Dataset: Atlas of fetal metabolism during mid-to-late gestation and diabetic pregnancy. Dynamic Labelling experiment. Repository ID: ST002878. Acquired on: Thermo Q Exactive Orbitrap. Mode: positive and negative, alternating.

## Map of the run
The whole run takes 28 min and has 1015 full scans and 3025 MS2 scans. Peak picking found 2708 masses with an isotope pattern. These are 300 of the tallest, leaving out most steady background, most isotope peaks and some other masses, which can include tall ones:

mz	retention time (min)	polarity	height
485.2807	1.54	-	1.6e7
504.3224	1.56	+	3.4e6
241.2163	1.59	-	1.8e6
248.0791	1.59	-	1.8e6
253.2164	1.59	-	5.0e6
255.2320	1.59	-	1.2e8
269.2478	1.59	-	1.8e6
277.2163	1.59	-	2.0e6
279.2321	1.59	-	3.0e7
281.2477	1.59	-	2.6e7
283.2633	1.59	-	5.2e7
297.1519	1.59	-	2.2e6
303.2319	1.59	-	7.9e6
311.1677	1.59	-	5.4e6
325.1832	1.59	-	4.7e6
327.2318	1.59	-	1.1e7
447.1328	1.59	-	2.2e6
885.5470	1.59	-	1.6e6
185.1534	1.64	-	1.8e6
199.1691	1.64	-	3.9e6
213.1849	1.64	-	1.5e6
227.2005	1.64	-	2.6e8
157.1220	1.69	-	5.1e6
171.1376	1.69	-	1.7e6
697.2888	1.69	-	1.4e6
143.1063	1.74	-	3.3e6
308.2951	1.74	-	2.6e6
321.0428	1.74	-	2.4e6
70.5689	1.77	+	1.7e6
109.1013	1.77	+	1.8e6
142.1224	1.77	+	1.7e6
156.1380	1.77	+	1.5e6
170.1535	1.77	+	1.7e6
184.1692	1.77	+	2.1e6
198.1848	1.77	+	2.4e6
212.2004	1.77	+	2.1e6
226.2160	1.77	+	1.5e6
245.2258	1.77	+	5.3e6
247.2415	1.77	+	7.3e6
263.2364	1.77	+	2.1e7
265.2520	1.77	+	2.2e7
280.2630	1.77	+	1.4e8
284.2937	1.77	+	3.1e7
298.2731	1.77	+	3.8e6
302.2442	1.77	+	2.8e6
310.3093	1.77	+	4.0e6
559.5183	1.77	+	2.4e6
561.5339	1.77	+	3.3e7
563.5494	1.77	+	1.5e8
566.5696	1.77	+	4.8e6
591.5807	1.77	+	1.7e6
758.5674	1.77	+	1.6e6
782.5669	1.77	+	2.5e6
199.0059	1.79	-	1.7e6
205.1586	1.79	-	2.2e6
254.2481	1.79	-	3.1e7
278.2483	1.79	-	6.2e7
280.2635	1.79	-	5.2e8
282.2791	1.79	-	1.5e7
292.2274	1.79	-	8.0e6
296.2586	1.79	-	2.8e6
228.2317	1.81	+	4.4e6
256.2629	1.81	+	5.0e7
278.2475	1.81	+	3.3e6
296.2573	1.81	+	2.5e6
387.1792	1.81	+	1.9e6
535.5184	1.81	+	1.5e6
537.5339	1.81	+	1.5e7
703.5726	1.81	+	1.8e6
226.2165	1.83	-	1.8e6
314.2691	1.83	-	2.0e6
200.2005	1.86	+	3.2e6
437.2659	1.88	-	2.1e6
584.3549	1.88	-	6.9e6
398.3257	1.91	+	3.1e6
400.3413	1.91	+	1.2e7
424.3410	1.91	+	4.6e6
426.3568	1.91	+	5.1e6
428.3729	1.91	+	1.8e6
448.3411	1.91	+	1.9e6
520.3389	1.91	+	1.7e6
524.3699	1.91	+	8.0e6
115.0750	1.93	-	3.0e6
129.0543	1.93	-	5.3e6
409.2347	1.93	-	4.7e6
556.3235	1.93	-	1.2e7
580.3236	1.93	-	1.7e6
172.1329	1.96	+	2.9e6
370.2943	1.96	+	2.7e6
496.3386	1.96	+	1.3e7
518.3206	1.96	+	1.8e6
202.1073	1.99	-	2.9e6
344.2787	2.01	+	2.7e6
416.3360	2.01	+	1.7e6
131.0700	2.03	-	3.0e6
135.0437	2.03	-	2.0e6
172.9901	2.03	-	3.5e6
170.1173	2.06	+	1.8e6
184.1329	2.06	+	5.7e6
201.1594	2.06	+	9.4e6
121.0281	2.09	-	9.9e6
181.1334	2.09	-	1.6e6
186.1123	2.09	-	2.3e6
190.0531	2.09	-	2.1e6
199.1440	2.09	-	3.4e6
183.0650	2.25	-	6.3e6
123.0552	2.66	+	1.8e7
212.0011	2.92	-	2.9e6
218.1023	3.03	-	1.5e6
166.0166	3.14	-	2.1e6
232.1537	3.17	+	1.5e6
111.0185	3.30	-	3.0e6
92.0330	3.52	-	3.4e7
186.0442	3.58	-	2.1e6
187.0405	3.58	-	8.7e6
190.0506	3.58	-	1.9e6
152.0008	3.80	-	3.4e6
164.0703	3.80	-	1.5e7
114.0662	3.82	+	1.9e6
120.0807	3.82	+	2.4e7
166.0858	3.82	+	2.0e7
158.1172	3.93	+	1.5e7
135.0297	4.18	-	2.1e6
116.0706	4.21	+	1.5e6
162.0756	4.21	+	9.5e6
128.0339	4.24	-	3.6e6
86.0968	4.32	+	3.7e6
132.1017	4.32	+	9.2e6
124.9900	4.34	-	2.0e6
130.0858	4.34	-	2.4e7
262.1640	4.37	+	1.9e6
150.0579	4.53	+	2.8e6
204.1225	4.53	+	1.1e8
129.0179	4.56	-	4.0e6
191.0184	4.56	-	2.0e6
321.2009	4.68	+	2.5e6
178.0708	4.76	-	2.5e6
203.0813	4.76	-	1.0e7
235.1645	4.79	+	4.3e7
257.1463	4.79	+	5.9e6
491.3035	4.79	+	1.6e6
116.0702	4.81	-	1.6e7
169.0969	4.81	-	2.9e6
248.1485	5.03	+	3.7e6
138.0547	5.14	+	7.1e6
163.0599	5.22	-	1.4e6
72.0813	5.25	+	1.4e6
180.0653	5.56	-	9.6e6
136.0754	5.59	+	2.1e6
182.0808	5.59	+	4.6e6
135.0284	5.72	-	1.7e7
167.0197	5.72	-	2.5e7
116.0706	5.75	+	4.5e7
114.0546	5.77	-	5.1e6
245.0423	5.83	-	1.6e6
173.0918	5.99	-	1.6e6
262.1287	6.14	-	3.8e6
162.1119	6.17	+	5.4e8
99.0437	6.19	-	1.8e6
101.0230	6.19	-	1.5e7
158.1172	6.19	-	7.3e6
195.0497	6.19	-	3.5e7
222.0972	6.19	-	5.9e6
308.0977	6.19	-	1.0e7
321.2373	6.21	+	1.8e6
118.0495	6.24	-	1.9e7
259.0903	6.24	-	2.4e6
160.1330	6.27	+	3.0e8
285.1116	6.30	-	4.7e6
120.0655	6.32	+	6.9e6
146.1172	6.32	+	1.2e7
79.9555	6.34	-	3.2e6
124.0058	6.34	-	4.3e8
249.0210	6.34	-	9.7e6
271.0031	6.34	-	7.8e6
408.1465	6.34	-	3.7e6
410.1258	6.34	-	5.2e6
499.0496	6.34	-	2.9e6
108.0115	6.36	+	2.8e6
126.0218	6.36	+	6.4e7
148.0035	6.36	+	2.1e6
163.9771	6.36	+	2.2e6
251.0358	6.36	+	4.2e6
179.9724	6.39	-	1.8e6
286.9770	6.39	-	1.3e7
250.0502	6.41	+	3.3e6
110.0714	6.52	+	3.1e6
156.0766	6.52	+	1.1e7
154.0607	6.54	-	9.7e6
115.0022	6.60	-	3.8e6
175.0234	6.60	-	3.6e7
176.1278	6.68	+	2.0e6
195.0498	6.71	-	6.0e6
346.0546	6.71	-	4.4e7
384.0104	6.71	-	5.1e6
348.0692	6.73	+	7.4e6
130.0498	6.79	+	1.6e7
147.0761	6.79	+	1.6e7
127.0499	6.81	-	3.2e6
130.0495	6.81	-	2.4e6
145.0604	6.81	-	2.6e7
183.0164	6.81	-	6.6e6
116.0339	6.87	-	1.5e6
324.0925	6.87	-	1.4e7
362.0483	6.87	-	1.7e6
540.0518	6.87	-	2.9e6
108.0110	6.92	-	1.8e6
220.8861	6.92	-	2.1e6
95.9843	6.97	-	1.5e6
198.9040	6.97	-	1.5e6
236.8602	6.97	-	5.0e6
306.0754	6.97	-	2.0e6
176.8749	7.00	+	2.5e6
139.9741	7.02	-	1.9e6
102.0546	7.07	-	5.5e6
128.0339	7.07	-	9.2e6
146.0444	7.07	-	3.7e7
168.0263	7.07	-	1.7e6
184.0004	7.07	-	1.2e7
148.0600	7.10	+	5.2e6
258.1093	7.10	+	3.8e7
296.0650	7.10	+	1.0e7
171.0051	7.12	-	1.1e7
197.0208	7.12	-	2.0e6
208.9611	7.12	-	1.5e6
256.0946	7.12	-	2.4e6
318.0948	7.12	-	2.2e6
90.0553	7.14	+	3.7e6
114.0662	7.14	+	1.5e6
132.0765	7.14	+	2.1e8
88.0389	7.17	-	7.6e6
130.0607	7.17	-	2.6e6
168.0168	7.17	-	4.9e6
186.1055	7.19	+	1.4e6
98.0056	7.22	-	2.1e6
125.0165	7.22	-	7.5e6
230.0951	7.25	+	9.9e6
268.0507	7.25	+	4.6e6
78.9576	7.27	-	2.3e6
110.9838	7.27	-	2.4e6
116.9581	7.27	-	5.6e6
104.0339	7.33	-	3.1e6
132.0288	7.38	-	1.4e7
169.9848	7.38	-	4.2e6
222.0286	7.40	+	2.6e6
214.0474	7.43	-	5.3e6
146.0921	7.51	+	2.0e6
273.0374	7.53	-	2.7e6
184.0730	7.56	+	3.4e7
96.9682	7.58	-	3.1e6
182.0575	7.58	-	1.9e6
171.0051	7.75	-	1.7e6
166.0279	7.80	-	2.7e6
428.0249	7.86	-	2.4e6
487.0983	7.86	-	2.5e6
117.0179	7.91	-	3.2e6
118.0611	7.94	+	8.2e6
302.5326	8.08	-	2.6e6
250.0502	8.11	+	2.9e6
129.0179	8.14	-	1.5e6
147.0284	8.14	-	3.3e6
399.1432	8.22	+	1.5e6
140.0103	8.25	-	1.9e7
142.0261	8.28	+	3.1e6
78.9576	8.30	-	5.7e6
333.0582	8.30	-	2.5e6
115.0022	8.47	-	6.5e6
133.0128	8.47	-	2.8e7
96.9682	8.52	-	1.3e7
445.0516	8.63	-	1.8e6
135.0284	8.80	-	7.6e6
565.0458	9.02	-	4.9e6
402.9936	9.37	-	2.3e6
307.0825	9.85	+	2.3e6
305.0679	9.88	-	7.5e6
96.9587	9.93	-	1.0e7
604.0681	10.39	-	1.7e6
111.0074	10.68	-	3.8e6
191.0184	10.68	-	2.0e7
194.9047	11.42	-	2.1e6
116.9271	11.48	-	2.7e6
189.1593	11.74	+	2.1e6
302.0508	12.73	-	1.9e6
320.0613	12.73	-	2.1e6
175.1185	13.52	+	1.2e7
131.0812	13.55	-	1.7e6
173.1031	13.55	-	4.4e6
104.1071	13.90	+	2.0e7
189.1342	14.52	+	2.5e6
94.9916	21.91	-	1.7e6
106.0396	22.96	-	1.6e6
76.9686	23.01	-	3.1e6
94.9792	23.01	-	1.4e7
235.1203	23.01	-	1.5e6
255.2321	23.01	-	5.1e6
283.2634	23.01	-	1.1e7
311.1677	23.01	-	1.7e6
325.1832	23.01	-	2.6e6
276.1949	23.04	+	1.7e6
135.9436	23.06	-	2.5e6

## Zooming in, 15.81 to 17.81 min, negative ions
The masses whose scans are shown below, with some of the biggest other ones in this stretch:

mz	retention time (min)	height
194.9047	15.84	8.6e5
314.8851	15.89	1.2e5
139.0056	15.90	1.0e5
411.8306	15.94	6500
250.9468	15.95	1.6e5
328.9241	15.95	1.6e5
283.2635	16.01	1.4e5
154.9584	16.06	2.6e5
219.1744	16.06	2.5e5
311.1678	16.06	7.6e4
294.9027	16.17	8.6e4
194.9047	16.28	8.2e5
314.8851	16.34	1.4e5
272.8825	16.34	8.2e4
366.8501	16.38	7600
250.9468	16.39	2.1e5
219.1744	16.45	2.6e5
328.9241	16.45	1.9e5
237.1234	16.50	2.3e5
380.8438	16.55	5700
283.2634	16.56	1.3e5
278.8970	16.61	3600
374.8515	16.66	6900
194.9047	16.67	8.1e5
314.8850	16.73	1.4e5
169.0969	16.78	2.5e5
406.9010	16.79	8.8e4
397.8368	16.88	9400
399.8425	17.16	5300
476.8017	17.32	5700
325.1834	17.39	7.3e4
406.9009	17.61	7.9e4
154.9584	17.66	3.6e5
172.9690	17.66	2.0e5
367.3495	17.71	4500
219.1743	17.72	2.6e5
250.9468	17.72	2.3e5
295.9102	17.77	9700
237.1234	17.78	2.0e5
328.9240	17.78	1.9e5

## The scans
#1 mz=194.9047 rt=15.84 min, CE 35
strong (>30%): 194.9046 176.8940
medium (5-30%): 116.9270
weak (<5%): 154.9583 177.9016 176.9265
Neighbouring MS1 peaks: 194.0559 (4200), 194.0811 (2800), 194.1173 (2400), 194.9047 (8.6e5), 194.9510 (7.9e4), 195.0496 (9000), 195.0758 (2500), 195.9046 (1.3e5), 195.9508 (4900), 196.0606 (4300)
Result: Likely inorganic or metal-containing ion.

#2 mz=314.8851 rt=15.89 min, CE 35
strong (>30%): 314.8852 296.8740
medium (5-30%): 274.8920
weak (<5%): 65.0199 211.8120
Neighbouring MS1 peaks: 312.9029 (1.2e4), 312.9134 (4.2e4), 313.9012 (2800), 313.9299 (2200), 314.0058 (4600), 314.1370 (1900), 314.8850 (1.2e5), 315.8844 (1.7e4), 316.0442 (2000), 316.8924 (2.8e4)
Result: Likely inorganic or metal-containing ion.

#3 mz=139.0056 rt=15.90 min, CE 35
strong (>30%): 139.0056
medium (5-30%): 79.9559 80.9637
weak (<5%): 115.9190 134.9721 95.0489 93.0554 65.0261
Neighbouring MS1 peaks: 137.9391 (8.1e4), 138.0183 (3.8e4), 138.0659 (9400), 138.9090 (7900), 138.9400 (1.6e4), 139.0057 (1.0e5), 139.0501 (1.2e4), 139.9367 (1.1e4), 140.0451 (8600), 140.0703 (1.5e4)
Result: Likely inorganic or metal-containing ion.

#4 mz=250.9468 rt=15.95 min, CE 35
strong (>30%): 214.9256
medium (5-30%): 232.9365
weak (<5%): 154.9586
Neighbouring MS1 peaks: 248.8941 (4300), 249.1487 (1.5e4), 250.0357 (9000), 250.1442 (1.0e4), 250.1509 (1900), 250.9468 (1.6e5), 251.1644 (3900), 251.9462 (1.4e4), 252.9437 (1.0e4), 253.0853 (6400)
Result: Likely inorganic or metal-containing ion.

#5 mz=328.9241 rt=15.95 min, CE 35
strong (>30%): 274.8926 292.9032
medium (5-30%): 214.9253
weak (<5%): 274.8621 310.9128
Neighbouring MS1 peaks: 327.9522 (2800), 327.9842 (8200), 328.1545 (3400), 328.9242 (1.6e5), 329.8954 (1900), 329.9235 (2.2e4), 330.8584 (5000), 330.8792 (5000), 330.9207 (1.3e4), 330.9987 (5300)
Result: Likely inorganic or metal-containing ion.

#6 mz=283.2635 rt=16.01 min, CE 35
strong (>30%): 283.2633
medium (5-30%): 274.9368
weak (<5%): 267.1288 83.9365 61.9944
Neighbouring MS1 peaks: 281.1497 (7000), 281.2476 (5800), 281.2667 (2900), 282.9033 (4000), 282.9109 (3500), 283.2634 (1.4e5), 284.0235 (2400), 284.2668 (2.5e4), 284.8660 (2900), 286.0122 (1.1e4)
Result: Ion formula C18H35O2-; adduct and structure open.

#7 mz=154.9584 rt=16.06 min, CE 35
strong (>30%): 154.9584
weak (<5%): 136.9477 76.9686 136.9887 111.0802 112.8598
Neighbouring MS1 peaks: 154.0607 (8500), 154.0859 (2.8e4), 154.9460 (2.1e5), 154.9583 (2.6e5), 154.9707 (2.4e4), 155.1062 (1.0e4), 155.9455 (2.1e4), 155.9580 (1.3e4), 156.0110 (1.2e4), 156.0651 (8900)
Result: Likely inorganic or metal-containing ion. The spectrum may be mixed.

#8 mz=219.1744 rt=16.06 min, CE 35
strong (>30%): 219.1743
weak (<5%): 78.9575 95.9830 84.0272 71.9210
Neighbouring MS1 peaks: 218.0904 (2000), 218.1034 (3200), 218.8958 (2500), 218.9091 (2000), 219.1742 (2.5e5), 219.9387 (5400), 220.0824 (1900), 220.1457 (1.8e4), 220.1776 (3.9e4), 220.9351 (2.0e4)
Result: Tentative composition C15H23O-.

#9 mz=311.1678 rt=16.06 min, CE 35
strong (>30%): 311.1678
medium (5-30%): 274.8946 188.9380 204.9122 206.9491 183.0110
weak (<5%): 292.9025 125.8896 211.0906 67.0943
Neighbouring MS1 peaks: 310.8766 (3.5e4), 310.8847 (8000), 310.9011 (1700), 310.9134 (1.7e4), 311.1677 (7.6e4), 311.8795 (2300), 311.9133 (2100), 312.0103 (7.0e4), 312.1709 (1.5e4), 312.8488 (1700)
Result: C17H27O3S-; most likely C17H28O3S as [M-H]-. No structure assigned.

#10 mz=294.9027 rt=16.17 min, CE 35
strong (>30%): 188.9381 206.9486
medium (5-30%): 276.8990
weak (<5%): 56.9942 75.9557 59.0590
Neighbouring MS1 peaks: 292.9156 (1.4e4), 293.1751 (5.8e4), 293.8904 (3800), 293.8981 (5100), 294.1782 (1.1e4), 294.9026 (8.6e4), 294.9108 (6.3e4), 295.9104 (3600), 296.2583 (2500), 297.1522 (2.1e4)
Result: Likely inorganic or metal-containing ion.

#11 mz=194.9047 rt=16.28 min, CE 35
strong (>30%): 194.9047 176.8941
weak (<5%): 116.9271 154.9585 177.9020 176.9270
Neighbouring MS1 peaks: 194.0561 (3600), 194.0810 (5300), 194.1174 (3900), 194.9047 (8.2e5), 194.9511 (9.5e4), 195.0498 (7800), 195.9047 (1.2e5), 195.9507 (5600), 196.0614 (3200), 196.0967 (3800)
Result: Likely inorganic or metal-containing ion.

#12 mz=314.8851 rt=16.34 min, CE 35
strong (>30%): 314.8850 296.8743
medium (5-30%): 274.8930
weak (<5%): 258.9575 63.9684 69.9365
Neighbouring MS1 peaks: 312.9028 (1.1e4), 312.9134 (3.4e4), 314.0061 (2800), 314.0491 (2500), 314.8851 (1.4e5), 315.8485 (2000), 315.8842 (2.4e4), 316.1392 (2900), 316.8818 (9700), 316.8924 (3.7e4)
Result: Likely inorganic or metal-containing ion.

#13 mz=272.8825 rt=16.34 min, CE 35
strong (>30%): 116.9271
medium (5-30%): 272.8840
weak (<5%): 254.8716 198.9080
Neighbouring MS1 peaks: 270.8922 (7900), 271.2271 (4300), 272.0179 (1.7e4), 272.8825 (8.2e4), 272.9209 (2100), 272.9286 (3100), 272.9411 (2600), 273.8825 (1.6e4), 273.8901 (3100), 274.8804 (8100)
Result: Likely inorganic or metal-containing ion.

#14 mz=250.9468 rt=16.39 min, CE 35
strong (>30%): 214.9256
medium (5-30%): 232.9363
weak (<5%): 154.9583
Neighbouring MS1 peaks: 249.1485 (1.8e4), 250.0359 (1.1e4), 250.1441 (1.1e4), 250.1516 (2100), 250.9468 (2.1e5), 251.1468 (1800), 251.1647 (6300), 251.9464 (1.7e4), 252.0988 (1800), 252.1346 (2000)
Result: Likely inorganic or metal-containing ion.

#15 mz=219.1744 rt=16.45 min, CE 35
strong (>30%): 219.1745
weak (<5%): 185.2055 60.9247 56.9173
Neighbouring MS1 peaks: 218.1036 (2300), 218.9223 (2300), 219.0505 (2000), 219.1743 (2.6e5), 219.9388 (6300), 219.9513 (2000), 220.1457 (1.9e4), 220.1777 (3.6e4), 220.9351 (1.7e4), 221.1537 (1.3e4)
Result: Tentative composition C15H23O-.

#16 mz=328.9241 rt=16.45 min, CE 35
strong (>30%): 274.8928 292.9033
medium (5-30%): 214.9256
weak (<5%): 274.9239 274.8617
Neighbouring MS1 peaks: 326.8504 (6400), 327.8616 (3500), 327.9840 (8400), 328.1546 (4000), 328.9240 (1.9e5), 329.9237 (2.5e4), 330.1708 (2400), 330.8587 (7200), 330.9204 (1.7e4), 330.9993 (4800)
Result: Likely inorganic or metal-containing ion.

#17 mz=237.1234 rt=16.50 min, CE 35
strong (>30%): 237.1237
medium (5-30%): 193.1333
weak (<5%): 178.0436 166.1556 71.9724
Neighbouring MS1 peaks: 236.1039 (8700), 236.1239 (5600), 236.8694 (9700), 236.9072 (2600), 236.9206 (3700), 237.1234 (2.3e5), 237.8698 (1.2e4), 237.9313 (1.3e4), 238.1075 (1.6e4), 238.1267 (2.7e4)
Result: Ion formula C12H17N2O3-; adduct and structure open. This scan alone may not settle the call.

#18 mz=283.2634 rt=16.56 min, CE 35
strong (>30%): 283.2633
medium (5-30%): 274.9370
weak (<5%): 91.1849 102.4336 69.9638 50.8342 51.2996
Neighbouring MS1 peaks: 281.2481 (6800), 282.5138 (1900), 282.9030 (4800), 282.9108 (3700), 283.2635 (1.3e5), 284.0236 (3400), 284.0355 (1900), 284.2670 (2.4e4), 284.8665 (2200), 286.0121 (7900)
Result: Ion formula C18H35O2-; adduct and structure open. This scan alone may not settle the call.

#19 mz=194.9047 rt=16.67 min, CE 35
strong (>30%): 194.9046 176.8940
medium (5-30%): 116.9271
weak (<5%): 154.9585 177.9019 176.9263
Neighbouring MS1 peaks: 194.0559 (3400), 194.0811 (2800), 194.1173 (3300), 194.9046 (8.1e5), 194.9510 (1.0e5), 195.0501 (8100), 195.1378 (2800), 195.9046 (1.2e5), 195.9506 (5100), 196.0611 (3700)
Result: Likely inorganic or metal-containing ion.

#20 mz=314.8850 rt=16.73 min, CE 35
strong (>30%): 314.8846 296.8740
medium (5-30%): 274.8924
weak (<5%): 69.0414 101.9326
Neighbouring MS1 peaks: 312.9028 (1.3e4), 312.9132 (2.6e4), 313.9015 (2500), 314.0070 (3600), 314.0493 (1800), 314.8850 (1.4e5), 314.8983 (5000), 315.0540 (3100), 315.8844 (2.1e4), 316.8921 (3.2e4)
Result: Likely inorganic or metal-containing ion.

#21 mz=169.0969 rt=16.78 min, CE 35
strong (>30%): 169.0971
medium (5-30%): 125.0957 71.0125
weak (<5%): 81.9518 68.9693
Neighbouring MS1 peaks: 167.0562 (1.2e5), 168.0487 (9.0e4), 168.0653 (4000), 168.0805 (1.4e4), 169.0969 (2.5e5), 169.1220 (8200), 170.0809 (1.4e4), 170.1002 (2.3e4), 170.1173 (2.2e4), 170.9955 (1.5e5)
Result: Tentative composition C8H13N2O2-. This spectrum alone may not be enough to confirm it.

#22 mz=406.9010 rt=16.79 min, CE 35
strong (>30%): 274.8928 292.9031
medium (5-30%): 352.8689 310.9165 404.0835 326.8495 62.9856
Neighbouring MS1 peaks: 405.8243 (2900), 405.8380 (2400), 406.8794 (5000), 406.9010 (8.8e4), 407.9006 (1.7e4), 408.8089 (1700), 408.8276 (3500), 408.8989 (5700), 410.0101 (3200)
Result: Likely inorganic or metal-containing ion.

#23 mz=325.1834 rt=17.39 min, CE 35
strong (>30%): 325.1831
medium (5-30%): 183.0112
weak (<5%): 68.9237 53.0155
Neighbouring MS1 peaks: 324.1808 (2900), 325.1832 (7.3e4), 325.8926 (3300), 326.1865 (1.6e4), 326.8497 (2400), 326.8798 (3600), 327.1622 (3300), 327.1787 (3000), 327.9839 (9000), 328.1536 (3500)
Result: Tentative composition C18H29O3S-.

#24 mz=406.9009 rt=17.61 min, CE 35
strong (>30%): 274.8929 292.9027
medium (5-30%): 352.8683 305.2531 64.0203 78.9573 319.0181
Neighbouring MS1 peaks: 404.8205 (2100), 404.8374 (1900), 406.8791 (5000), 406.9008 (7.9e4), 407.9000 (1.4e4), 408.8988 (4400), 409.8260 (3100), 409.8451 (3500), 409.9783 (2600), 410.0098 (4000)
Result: Likely inorganic or metal-containing ion.

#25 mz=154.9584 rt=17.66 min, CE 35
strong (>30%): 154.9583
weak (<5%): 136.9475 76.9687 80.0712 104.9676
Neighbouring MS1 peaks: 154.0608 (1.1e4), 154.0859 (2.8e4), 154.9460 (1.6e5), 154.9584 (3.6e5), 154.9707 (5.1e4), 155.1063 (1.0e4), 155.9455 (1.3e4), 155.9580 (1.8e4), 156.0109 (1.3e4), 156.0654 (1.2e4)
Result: Likely inorganic or metal-containing ion.

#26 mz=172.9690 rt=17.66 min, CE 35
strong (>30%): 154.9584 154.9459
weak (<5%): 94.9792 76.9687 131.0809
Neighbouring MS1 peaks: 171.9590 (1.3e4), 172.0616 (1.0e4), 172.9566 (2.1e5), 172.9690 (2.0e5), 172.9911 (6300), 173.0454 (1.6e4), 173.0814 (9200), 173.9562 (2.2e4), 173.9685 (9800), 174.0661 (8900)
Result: Likely inorganic or metal-containing ion. The spectrum may be mixed.

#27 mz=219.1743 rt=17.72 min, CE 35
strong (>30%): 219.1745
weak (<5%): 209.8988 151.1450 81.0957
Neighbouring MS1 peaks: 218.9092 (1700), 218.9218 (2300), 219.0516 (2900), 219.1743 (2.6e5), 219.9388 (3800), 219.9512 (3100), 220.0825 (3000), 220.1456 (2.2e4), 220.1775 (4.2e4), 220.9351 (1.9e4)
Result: Tentative composition C15H23O-.

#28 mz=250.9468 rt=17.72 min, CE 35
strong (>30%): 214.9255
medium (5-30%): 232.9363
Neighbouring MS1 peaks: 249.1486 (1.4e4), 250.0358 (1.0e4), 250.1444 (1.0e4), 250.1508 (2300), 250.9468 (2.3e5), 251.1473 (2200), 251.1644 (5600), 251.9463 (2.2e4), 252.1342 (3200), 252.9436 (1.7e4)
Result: Likely inorganic or metal-containing ion.

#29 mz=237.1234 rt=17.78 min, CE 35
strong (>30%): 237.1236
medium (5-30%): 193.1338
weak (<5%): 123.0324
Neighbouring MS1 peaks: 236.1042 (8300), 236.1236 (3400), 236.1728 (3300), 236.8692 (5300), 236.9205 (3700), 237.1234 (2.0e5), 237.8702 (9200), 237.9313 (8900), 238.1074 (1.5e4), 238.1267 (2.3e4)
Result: Ion formula C12H17N2O3-; adduct and structure open. This scan alone may not settle the call.

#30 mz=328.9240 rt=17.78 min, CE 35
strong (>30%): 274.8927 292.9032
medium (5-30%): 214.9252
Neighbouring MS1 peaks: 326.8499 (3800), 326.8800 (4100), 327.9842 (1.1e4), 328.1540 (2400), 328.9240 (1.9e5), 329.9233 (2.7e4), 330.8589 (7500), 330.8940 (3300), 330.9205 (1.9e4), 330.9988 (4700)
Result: Likely inorganic or metal-containing ion.

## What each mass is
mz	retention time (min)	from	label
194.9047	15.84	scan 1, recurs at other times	probably an inorganic or metal-containing ion (perhaps background, or a peak's tail)
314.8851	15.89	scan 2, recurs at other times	probably an inorganic or metal-containing ion (perhaps background, or a peak's tail)
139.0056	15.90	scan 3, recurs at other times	probably an inorganic or metal-containing ion (perhaps background, or a peak's tail)
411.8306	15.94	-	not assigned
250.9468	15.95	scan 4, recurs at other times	probably an inorganic or metal-containing ion (perhaps background, or a peak's tail)
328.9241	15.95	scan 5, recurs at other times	probably an inorganic or metal-containing ion (perhaps background, or a peak's tail)
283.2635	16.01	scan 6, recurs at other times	probably C18H35O2- (perhaps background, or a peak's tail)
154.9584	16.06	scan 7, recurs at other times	probably an inorganic or metal-containing ion (perhaps background, or a peak's tail)
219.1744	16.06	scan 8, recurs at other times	tentatively C15H23O- (perhaps background, or a peak's tail)
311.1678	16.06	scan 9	probably C17H28O3S [M-H]-
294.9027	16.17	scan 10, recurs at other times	probably an inorganic or metal-containing ion (perhaps background, or a peak's tail)
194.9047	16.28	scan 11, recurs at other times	probably an inorganic or metal-containing ion (perhaps background, or a peak's tail)
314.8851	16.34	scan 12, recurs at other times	probably an inorganic or metal-containing ion (perhaps background, or a peak's tail)
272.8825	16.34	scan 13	probably an inorganic or metal-containing ion
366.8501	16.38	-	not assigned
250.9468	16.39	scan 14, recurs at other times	probably an inorganic or metal-containing ion (perhaps background, or a peak's tail)
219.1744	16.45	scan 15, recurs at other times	tentatively C15H23O- (perhaps background, or a peak's tail)
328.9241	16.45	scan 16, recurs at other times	probably an inorganic or metal-containing ion (perhaps background, or a peak's tail)
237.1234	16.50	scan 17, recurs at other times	probably C12H17N2O3- (perhaps background, or a peak's tail)
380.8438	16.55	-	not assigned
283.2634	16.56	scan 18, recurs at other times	probably C18H35O2- (perhaps background, or a peak's tail)
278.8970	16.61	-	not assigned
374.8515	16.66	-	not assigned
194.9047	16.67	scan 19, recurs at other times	probably an inorganic or metal-containing ion (perhaps background, or a peak's tail)
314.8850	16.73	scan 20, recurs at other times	probably an inorganic or metal-containing ion (perhaps background, or a peak's tail)
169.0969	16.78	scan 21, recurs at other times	tentatively C8H13N2O2- (perhaps background, or a peak's tail)
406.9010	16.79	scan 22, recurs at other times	probably an inorganic or metal-containing ion (perhaps background, or a peak's tail)
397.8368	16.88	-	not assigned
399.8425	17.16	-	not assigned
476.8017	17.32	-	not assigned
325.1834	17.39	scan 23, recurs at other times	tentatively C18H29O3S- (perhaps background, or a peak's tail)
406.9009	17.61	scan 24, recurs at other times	probably an inorganic or metal-containing ion (perhaps background, or a peak's tail)
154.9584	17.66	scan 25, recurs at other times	probably an inorganic or metal-containing ion (perhaps background, or a peak's tail)
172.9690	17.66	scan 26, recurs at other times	probably an inorganic or metal-containing ion (perhaps background, or a peak's tail)
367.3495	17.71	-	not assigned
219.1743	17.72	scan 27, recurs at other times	tentatively C15H23O- (perhaps background, or a peak's tail)
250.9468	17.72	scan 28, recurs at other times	probably an inorganic or metal-containing ion (perhaps background, or a peak's tail)
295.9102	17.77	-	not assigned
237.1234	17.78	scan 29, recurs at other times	probably C12H17N2O3- (perhaps background, or a peak's tail)
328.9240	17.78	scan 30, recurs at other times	probably an inorganic or metal-containing ion (perhaps background, or a peak's tail)